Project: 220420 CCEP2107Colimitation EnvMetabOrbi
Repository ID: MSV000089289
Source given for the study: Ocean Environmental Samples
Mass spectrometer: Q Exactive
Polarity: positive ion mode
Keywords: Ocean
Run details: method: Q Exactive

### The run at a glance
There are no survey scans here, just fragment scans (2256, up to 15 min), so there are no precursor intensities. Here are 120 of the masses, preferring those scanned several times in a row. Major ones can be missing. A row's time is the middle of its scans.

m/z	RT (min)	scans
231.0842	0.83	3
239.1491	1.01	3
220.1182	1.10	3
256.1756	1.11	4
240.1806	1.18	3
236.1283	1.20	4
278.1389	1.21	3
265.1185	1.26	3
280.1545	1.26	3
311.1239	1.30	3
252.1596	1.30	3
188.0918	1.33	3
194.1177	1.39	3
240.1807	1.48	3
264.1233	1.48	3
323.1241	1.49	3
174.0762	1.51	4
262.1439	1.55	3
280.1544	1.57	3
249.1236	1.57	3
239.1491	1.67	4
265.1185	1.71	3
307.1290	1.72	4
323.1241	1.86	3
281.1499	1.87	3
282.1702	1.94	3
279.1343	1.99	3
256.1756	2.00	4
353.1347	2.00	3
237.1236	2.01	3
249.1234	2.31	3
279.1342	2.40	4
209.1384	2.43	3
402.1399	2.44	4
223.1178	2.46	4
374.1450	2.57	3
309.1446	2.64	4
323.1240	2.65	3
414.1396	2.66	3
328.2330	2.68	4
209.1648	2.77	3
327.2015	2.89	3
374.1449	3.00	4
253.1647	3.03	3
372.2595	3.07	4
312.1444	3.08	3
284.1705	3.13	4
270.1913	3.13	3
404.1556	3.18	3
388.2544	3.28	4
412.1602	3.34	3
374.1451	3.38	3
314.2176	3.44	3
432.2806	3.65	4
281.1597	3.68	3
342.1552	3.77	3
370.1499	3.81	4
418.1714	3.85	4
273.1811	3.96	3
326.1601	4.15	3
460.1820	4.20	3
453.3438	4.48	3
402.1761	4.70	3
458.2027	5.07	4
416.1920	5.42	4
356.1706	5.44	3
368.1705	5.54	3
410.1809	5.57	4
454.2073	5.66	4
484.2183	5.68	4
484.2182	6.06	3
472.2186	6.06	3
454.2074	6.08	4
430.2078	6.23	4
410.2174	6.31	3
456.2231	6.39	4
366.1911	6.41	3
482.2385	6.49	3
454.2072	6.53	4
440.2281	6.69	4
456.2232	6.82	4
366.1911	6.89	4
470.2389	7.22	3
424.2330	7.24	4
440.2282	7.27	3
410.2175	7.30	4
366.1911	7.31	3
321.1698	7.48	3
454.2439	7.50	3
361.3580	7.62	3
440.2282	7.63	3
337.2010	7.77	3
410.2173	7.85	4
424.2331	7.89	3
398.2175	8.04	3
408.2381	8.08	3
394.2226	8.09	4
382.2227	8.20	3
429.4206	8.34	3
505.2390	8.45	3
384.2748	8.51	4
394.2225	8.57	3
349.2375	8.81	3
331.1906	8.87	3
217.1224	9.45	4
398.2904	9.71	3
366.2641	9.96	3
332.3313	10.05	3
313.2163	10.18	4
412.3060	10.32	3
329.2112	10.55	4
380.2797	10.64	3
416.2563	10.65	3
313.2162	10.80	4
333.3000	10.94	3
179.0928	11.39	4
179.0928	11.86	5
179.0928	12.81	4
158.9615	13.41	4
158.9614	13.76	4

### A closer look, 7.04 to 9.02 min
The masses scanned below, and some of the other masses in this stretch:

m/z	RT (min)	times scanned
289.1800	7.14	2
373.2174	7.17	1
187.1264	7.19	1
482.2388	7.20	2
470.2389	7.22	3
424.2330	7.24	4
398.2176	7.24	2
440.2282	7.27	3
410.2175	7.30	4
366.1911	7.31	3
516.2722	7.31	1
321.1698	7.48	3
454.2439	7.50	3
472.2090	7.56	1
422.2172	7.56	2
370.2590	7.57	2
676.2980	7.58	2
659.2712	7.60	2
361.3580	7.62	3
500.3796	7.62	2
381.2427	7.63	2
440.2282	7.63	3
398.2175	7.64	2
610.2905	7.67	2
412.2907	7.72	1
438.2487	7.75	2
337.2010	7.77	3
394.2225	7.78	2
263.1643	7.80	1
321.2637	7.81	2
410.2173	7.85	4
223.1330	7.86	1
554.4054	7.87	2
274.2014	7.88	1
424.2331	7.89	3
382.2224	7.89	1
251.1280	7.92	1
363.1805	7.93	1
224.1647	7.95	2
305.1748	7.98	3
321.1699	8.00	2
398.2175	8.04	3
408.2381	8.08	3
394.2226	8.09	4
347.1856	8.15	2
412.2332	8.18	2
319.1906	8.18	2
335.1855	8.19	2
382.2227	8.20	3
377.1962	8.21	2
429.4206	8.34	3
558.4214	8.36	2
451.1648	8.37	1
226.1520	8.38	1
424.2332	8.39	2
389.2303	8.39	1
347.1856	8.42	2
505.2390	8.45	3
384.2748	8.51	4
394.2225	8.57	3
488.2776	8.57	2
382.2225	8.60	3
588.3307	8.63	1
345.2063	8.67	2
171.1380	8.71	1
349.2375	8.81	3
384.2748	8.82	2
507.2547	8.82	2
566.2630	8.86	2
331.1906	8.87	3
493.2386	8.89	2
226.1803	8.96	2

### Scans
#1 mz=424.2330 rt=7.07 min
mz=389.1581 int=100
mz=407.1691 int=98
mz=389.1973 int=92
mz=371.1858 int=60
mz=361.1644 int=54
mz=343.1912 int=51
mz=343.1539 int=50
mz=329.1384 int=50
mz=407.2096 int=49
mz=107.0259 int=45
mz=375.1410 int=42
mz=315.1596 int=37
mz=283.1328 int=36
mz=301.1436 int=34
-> Ion C22H34NO7+, likely [M+NH4]+ of C22H30O7; structure open. Confidence 0.87.
Annotated peaks:
  315.1596 C19H23O4+
  329.1384 C19H21O5+
  343.1539 C20H23O5+
  343.1912 C21H27O4+
  361.1644 C20H25O6+
  371.1858 C22H27O5+ (2 H2O + NH3 lost)
  389.1973 C22H29O6+ (H2O + NH3 lost)

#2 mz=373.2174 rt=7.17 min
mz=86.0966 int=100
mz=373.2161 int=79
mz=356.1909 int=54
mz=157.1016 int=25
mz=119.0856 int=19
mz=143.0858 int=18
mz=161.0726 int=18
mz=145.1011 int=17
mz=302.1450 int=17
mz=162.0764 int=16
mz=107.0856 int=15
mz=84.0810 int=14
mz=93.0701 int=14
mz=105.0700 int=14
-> Candidate ion formulas, none certain: C14H33N2O9+ 0.10. Mass differences fit NH3 to 356.1909. Fragments with one fitting formula: 162.0764 C6H12NO4+, 157.1016 C12H13+, 145.1011 C11H13+, 143.0858 C11H11+, 119.0856 C9H11+, 107.0856 C8H11+, 105.0700 C8H9+, 93.0701 C7H9+, 86.0966 C5H12N+, 84.0810 C5H10N+. Possible markers: 86.0966 (leucine or isoleucine immonium).

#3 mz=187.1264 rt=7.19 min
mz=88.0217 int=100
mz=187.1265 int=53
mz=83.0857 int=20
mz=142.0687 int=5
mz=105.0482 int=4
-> [M+H]+ of C9H18N2S, probably 3-cyclohexyl-1,1-dimethylthiourea, CN(C)C(=S)NC1CCCCC1. Confidence 0.76.
Annotated peaks:
  83.0857 C6H11+ (*C1CCCCC1)
  88.0217 C3H6NS+ (C6H13N lost)
  142.0687 C7H12NS+ (C2H7N lost)
  187.1265 precursor
Structure candidates for C9H18N2S [M+H]+, most likely first:
  3-cyclohexyl-1,1-dimethylthiourea, CN(C)C(=S)NC1CCCCC1 (0.76)
  other (0.24)

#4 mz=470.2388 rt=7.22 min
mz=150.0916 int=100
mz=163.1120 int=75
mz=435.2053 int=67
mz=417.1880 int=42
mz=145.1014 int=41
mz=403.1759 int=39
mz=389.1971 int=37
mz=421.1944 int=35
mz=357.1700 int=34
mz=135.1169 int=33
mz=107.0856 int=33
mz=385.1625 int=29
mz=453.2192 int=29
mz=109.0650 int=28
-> Composition C23H36NO9+; not identified further. This scan alone may not settle the call. Confidence 0.96.
Annotated peaks:
  107.0856 C8H11+
  109.0650 C7H9O+
  135.1169 C10H15+
  145.1014 C11H13+
  150.0916 C9H12NO+
  163.1120 C11H15O+
  357.1700 C21H25O5+
  389.1971 C22H29O6+
  403.1759 C22H27O7+

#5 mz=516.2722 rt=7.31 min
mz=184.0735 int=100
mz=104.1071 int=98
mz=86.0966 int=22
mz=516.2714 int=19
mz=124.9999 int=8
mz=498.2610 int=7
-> A weak lead: LPC 17:5;O, C25H42NO8P, [M+H]+. Confidence 0.75.
Annotated peaks:
  86.0966 C5H12N+
  104.1071 C5H14NO+
  124.9999 C2H6O4P+
  184.0735 C5H15NO4P+
  498.2610 C25H41NO7P+ (H2O lost)
  516.2714 precursor

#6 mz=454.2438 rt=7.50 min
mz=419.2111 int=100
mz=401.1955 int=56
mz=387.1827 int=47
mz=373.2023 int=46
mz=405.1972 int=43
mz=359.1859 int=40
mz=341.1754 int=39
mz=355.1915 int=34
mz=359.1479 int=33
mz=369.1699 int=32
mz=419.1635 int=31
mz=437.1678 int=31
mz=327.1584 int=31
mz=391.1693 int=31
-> Ion C23H36NO8+, likely [M+NH4]+ of C23H32O8; structure open. Confidence 0.98.
Annotated peaks:
  341.1754 C21H25O4+
  355.1915 C22H27O4+
  359.1859 C21H27O5+
  369.1699 C22H25O5+
  373.2023 C22H29O5+
  401.1955 C23H29O6+ (2 H2O + NH3 lost)

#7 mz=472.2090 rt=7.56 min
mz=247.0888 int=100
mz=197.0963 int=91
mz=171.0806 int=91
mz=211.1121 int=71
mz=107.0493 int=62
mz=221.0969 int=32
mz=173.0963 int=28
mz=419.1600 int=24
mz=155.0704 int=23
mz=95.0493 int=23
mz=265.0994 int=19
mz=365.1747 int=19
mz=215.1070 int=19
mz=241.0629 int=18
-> Best ion formula, uncertain: C23H35ClNO7+. Confidence 0.65.
Annotated peaks:
  95.0493 C6H7O+
  107.0493 C7H7O+
  155.0704 C8H11O3+
  171.0806 C12H11O+
  173.0963 C12H13O+
  197.0963 C14H13O+
  211.1121 C15H15O+
  215.1070 C14H15O2+
  221.0969 C16H13O+
  241.0629 C12H14ClO3+
  247.0888 C15H16ClO+
  265.0994 C15H18ClO2+
  365.1747 C20H28ClNO3+•

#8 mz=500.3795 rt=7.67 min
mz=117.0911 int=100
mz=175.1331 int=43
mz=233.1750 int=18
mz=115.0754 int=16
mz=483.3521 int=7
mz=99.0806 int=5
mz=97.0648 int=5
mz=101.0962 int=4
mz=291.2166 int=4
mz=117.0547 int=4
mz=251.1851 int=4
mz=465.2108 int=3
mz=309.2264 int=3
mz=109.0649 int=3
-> [M+NH4]+ of C24H50O9, probably PPG (8), CC(O)COC(C)COC(C)COC(C)COC(C)COC(C)COC(C)COC(C)CO. Confidence 0.74. Likely class: Organooxygen compounds.
Annotated peaks:
  97.0648 C6H9O+
  99.0806 C6H11O+
  101.0962 C6H13O+
  115.0754 C6H11O2+
  117.0911 C6H13O2+
  175.1331 C9H19O3+
  233.1750 C12H25O4+
  483.3521 C24H51O9+ (NH3 lost)
Structure candidates for C24H50O9 [M+NH4]+, most likely first:
  PPG (8), CC(O)COC(C)COC(C)COC(C)COC(C)COC(C)COC(C)COC(C)CO (0.74)
  OCCCOCCCOCCCOCCCOCCCOCCCOCCCOCCCO (0.05)
  CC(O)COC(C)COC(C)COC(C)COCC(C)OCC(C)OCC(C)OCC(C)O (0.04)
  other (0.17)

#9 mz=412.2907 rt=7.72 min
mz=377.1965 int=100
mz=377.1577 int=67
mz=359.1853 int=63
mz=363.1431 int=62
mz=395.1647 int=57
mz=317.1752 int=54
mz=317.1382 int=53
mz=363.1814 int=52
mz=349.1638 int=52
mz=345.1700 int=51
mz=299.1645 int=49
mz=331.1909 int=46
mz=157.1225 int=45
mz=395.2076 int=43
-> Best ion formula, uncertain: C19H42NO8+. Some main peaks are unassigned, so the spectrum may be mixed.

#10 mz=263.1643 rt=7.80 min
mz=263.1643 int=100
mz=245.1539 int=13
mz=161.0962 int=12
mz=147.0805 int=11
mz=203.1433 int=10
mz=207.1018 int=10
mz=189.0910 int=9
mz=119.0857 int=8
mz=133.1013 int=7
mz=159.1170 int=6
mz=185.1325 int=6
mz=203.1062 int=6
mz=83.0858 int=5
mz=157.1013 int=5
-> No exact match. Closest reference: parthenolide, C=C1C(=O)OC2C1CCC(C)=CCCC1(C)OC21 ([M+H]+ 249.1485), shifted by +14.0157 (+CH2). Likely C16H22O3, observed as [M+H]+. The scaffold is a hypothesis.
Annotated peaks:
  83.0858 C6H11+
  119.0857 C9H11+
  133.1013 C10H13+
  147.0805 C10H11O+
  157.1013 C12H13+
  159.1170 C12H15+
  161.0962 C11H13O+
  185.1325 C14H17+ (C2H6O3 lost)
  189.0910 C12H13O2+ (C4H10O lost)
  203.1062 C13H15O2+ (C3H8O lost)
  203.1433 C14H19O+ (C2H4O2 lost)
  245.1539 C16H21O2+ (H2O lost)
  263.1643 precursor

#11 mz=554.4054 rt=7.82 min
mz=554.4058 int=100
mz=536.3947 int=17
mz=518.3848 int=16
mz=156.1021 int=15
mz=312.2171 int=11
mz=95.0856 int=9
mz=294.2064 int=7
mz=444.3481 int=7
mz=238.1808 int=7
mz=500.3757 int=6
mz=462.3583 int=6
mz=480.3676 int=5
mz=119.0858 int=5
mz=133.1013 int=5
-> Ion C31H56NO7+, likely [M+H]+ of C31H55NO7; structure open. Confidence 0.87.
Annotated peaks:
  95.0856 C7H11+
  119.0858 C9H11+
  133.1013 C10H13+
  156.1021 C8H14NO2+
  238.1808 C14H24NO2+
  294.2064 C17H28NO3+
  312.2171 C17H30NO4+
  444.3481 C28H46NO3+
  462.3583 C28H48NO4+ (C3H8O3 lost)
  480.3676 C28H50NO5+ (C3H6O2 lost)
  518.3848 C31H52NO5+ (2 H2O lost)
  536.3947 C31H54NO6+ (H2O lost)
  554.4058 precursor

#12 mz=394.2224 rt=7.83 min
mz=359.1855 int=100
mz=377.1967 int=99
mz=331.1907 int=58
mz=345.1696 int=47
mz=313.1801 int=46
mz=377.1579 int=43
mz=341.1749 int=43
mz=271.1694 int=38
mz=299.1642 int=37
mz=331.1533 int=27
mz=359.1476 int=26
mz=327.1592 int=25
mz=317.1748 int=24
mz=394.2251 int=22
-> Ion C21H32NO6+, likely [M+NH4]+ of C21H28O6; structure open. Confidence 0.99.
Annotated peaks:
  271.1694 C18H23O2+
  299.1642 C19H23O3+
  313.1801 C20H25O3+
  317.1748 C19H25O4+ (C2H7NO2 lost)
  327.1592 C20H23O4+
  331.1907 C20H27O4+ (CH5NO2 lost)
  341.1749 C21H25O4+ (2 H2O + NH3 lost)
  345.1696 C20H25O5+
  359.1855 C21H27O5+ (H2O + NH3 lost)
  377.1967 C21H29O6+ (NH3 lost)
  394.2251 precursor

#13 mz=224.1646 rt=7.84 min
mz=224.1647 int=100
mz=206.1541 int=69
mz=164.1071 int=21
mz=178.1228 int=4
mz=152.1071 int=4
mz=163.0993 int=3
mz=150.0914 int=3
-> Ion C13H22NO2+, likely [M+H]+ of C13H21NO2; structure open. Confidence 0.86.
Annotated peaks:
  150.0914 C9H12NO+ (C4H10O lost)
  152.1071 C9H14NO+ (C4H8O lost)
  164.1071 C10H14NO+ (C3H8O lost)
  178.1228 C11H16NO+ (C2H6O lost)
  206.1541 C13H20NO+ (H2O lost)
  224.1647 precursor

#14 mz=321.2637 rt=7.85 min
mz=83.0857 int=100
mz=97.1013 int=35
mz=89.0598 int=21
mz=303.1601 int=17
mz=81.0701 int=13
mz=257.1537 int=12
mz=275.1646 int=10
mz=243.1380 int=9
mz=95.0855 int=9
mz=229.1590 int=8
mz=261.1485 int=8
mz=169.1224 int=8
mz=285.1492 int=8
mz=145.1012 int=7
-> Ion C17H37O5+, likely [M+H]+ of C17H36O5; structure open. Confidence 0.94.
Annotated peaks:
  81.0701 C6H9+
  83.0857 C6H11+
  95.0855 C7H11+
  97.1013 C7H13+
  145.1012 C11H13+
  169.1224 C10H17O2+

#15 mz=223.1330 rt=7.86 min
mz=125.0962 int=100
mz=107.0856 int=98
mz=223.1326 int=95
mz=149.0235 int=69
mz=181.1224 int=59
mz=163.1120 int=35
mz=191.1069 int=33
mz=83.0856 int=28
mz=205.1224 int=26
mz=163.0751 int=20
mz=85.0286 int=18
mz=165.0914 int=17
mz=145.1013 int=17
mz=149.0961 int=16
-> Composition C13H19O3+; not identified further. Confidence 1.00.
Annotated peaks:
  83.0856 C6H11+
  85.0286 C4H5O2+
  107.0856 C8H11+
  125.0962 C8H13O+ (C5H6O2 lost)
  145.1013 C11H13+ (C2H6O3 lost)
  149.0961 C10H13O+ (C3H6O2 lost)
  163.0751 C10H11O2+ (C3H8O lost)
  163.1120 C11H15O+ (C2H4O2 lost)
  165.0914 C10H13O2+ (C3H6O lost)
  181.1224 C11H17O2+ (C2H2O lost)
  191.1069 C12H15O2+ (CH4O lost)
  205.1224 C13H17O2+ (H2O lost)
  223.1326 precursor

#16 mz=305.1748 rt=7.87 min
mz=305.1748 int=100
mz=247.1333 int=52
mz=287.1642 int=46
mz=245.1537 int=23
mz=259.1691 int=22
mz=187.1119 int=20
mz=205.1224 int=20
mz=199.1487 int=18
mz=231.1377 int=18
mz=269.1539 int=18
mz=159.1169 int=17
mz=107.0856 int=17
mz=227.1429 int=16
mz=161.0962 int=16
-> Composition C18H25O4+; not identified further. Confidence 1.00.
Annotated peaks:
  107.0856 C8H11+
  159.1169 C12H15+
  161.0962 C11H13O+
  187.1119 C13H15O+
  199.1487 C15H19+
  205.1224 C13H17O2+
  227.1429 C16H19O+ (C2H6O3 lost)
  231.1377 C15H19O2+ (C3H6O2 lost)
  245.1537 C16H21O2+ (C2H4O2 lost)
  247.1333 C15H19O3+ (C3H6O lost)
  259.1691 C17H23O2+ (CH2O2 lost)
  269.1539 C18H21O2+ (2 H2O lost)
  287.1642 C18H23O3+ (H2O lost)
  305.1748 precursor

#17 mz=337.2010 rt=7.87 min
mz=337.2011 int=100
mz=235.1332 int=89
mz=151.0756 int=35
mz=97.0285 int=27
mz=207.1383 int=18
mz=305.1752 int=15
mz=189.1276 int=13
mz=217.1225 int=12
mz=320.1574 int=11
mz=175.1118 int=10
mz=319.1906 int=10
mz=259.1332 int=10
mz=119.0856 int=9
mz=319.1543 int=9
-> Composition C19H29O5+; not identified further. Confidence 1.00.
Annotated peaks:
  97.0285 C5H5O2+
  119.0856 C9H11+
  151.0756 C9H11O2+
  175.1118 C12H15O+
  189.1276 C13H17O+
  207.1383 C13H19O2+
  217.1225 C14H17O2+
  235.1332 C14H19O3+
  259.1332 C16H19O3+
  305.1752 C18H25O4+ (CH4O lost)
  319.1906 C19H27O4+ (H2O lost)
  337.2011 precursor

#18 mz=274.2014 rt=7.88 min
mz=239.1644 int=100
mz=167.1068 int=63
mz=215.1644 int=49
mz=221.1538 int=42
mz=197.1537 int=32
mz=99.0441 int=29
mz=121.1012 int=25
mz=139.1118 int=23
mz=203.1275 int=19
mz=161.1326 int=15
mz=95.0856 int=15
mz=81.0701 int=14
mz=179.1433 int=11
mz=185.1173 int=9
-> Ion C14H28NO4+, likely [M+NH4]+ of C14H24O4; structure open. Confidence 0.97.
Annotated peaks:
  81.0701 C6H9+
  95.0856 C7H11+
  99.0441 C5H7O2+
  121.1012 C9H13+
  139.1118 C9H15O+
  161.1326 C12H17+
  179.1433 C12H19O+
  185.1173 C10H17O3+ (C4H11NO lost)
  197.1537 C12H21O2+ (C2H7NO2 lost)
  203.1275 C10H19O4+ (C4H9N lost)
  215.1644 C12H23O3+ (C2H5NO lost)
  221.1538 C14H21O2+ (2 H2O + NH3 lost)
  239.1644 C14H23O3+ (H2O + NH3 lost)

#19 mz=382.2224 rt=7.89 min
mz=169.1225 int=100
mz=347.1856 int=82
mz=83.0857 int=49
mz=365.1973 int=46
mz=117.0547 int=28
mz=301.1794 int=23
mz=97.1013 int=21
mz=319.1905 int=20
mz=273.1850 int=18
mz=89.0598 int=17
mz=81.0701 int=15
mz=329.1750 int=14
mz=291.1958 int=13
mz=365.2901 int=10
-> Ion C20H32NO6+, likely [M+NH4]+ of C20H28O6; structure open. Confidence 0.95.
Annotated peaks:
  81.0701 C6H9+
  83.0857 C6H11+
  89.0598 C4H9O2+
  97.1013 C7H13+
  117.0547 C5H9O3+
  169.1225 C10H17O2+
  273.1850 C18H25O2+
  291.1958 C18H27O3+ (C2H5NO3 lost)
  301.1794 C19H25O3+
  319.1905 C19H27O4+ (CH5NO2 lost)
  329.1750 C20H25O4+ (2 H2O + NH3 lost)
  347.1856 C20H27O5+ (H2O + NH3 lost)
  365.1973 C20H29O6+ (NH3 lost)

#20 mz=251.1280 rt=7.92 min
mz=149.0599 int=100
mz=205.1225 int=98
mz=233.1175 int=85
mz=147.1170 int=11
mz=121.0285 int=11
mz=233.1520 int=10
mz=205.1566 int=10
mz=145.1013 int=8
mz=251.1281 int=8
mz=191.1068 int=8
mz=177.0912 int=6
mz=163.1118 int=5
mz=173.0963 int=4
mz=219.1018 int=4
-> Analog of Terrecyclic Acid (C=C1C(=O)CC2C3CCC(C(=O)O)C12CC3(C)C); mass difference +1.9793, +O -CH2. Formula C14H18O4, [M+H]+. The scaffold is a hypothesis.
Annotated peaks:
  145.1013 C11H13+
  147.1170 C11H15+
  149.0599 C9H9O2+
  163.1118 C11H15O+ (C3H4O3 lost)
  173.0963 C12H13O+ (C2H6O3 lost)
  177.0912 C11H13O2+ (C3H6O2 lost)
  191.1068 C12H15O2+ (C2H4O2 lost)
  205.1225 C13H17O2+ (CH2O2 lost)
  233.1175 C14H17O3+ (H2O lost)
  251.1281 precursor

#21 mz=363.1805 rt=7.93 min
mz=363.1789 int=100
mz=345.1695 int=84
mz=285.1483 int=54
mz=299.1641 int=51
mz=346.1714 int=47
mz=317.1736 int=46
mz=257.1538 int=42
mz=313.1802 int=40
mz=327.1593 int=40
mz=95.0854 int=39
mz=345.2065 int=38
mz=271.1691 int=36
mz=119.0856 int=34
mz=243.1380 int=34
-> Composition C20H27O6+; not identified further. Confidence 1.00.
Annotated peaks:
  95.0854 C7H11+
  119.0856 C9H11+
  243.1380 C16H19O2+
  257.1538 C17H21O2+
  271.1691 C18H23O2+ (C2H4O4 lost)
  285.1483 C18H21O3+ (C2H6O3 lost)
  299.1641 C19H23O3+ (CH2O2 + H2O lost)
  327.1593 C20H23O4+ (2 H2O lost)
  345.1695 C20H25O5+ (H2O lost)
  363.1789 precursor

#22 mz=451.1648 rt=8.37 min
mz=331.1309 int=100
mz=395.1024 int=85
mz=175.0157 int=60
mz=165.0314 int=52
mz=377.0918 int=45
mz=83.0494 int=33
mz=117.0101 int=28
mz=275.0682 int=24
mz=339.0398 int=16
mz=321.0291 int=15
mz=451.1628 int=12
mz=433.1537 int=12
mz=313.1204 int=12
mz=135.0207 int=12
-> Best ion formula, uncertain: C19H33O8P2+. Confidence 0.61.
Annotated peaks:
  83.0494 C5H7O+
  135.0207 C4H8O3P+
  165.0314 C5H10O4P+
  175.0157 C6H8O4P+
  313.1204 C15H22O5P+
  321.0291 C11H15O7P2+
  339.0398 C11H17O8P2+
  377.0918 C15H23O7P2+ (C4H10O lost)
  395.1024 C15H25O8P2+ (C4H8 lost)
  433.1537 C19H31O7P2+ (H2O lost)
  451.1628 precursor

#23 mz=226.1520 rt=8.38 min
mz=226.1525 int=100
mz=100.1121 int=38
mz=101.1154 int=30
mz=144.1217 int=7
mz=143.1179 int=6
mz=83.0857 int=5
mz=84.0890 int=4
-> Composition C13H21O3+; not identified further. What was isolated is the M+1 isotope of that ion.

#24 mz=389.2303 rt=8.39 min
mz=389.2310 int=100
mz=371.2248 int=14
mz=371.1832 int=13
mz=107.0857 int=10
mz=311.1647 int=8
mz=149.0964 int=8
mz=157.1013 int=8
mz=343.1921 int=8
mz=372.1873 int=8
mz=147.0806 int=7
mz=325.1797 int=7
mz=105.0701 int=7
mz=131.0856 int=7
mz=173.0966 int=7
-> Best ion formula, uncertain: C21H34NaO5+. This scan alone may not settle the call. Confidence 0.84.
Annotated peaks:
  105.0701 C8H9+
  107.0857 C8H11+
  131.0856 C10H11+
  147.0806 C10H11O+
  149.0964 C10H13O+
  157.1013 C12H13+
  173.0966 C12H13O+
  389.2310 precursor
Structure candidates for C21H34O5 [M+Na]+, most likely first:
  Prostaglandin E2 methyl ester, CCCCCC(O)C=CC1C(O)CC(=O)C1CC=CCCCC(=O)OC (0.13)
  Prostaglandin D2 methyl ester, CCCCCC(O)C=CC1C(=O)CC(O)C1CC=CCCCC(=O)OC (0.05)
  other (0.82)

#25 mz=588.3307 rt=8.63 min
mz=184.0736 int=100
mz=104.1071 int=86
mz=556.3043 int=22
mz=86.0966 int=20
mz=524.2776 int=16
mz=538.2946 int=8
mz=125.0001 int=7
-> Best ion formula, uncertain: C29H51NO9P+. Confidence 0.87.
Annotated peaks:
  86.0966 C5H12N+
  104.1071 C5H14NO+
  125.0001 C2H6O4P+
  184.0736 C5H15NO4P+
  524.2776 C27H43NO7P+
  538.2946 C28H45NO7P+
  556.3043 C28H47NO8P+ (CH4O lost)

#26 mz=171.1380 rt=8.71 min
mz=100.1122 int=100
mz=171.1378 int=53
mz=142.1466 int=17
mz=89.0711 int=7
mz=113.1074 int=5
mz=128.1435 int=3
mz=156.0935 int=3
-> Ion C10H19O2+, likely [M+H]+ of C10H18O2; structure open. Some main peaks are unassigned, so the spectrum may be mixed.

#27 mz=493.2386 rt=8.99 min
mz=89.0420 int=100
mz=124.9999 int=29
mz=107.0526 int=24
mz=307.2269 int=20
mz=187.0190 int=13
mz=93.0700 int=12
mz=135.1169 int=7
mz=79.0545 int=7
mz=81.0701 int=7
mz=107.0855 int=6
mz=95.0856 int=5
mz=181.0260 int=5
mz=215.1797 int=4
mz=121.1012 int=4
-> Fragments with one fitting formula: 135.1169 C10H15+, 107.0855 C8H11+, 95.0856 C7H11+, 93.0700 C7H9+, 81.0701 C6H9+, 79.0545 C6H7+.

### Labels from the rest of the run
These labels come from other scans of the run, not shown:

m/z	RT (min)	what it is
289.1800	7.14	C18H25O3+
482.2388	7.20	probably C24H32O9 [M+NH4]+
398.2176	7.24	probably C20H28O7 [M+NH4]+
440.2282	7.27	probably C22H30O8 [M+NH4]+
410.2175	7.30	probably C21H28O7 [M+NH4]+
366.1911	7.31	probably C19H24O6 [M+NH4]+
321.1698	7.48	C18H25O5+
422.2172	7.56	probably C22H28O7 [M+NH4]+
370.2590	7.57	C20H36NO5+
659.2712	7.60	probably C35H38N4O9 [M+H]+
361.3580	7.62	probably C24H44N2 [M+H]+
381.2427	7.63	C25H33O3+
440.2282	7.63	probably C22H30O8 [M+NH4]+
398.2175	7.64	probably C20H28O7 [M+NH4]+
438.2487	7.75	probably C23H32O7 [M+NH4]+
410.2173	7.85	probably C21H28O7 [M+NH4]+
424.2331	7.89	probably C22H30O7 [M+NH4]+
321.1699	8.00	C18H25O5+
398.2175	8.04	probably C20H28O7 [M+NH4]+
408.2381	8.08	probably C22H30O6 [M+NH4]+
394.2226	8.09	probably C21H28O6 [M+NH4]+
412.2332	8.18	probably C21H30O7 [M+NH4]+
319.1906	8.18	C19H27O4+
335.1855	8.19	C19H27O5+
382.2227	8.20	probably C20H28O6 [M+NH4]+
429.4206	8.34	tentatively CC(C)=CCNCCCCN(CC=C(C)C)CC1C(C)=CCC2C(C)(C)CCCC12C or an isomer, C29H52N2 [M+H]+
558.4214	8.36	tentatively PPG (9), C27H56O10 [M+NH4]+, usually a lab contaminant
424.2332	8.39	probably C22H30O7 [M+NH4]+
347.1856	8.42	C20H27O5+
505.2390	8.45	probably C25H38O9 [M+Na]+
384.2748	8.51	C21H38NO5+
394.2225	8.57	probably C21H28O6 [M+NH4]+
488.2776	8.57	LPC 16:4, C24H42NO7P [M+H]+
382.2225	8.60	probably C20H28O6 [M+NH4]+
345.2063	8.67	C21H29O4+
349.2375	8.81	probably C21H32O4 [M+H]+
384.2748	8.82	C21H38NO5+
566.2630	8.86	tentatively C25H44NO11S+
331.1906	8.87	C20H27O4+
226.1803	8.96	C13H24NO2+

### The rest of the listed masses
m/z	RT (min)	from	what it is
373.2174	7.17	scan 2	unknown
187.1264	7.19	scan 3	likely 3-cyclohexyl-1,1-dimethylthiourea, C9H18N2S [M+H]+
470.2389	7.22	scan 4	probably C23H36NO9+
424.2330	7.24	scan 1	probably C22H30O7 [M+NH4]+
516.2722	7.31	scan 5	tentatively LPC 17:5;O, C25H42NO8P [M+H]+
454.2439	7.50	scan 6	probably C23H32O8 [M+NH4]+
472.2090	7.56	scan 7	tentatively C23H35ClNO7+
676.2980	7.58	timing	probably [M+NH4]+ of the molecule that gives 659.2712 (C35H38N4O9)
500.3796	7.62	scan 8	likely PPG (8), C24H50O9 [M+NH4]+, usually a lab contaminant
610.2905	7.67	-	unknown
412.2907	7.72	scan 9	tentatively C19H42NO8+ (the spectrum may be mixed)
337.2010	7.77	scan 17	C19H29O5+
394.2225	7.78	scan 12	probably C21H28O6 [M+NH4]+
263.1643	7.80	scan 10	probably C16H22O3 [M+H]+
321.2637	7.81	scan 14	probably C17H36O5 [M+H]+
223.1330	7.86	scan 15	C13H19O3+
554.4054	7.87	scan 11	probably C31H55NO7 [M+H]+
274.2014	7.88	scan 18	probably C14H24O4 [M+NH4]+
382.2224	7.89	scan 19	probably C20H28O6 [M+NH4]+
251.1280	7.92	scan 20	probably C14H18O4 [M+H]+
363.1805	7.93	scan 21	C20H27O6+
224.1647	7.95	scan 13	probably C13H21NO2 [M+H]+
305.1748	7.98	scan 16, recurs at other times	C18H25O4+ (perhaps background, or a peak's tail)
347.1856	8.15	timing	probably [M+H-H2O]+ of the molecule that gives 382.2227 (C20H28O6)
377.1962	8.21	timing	probably [M+H-H2O]+ of the molecule that gives 412.2332 (C21H30O7)
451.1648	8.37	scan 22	tentatively C19H33O8P2+
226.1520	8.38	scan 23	perhaps an isotope peak of C13H21O3+
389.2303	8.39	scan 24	tentatively C21H34NaO5+
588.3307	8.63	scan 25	tentatively C29H51NO9P+
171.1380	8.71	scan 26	probably C10H18O2 [M+H]+ (the spectrum may be mixed)
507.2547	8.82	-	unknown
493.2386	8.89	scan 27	unknown

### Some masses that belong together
- At 7.60 min, 2 masses probably come from one molecule, C35H38N4O9: 659.2712 [M+H]+ and 676.2980 [M+NH4]+.
- At 8.18 min, 2 masses probably come from one molecule, C21H30O7: 412.2332 [M+NH4]+ and 377.1962 [M+H-H2O]+.
- At 8.20 min, 2 masses probably come from one molecule, C20H28O6: 382.2227 [M+NH4]+ and 347.1856 [M+H-H2O]+.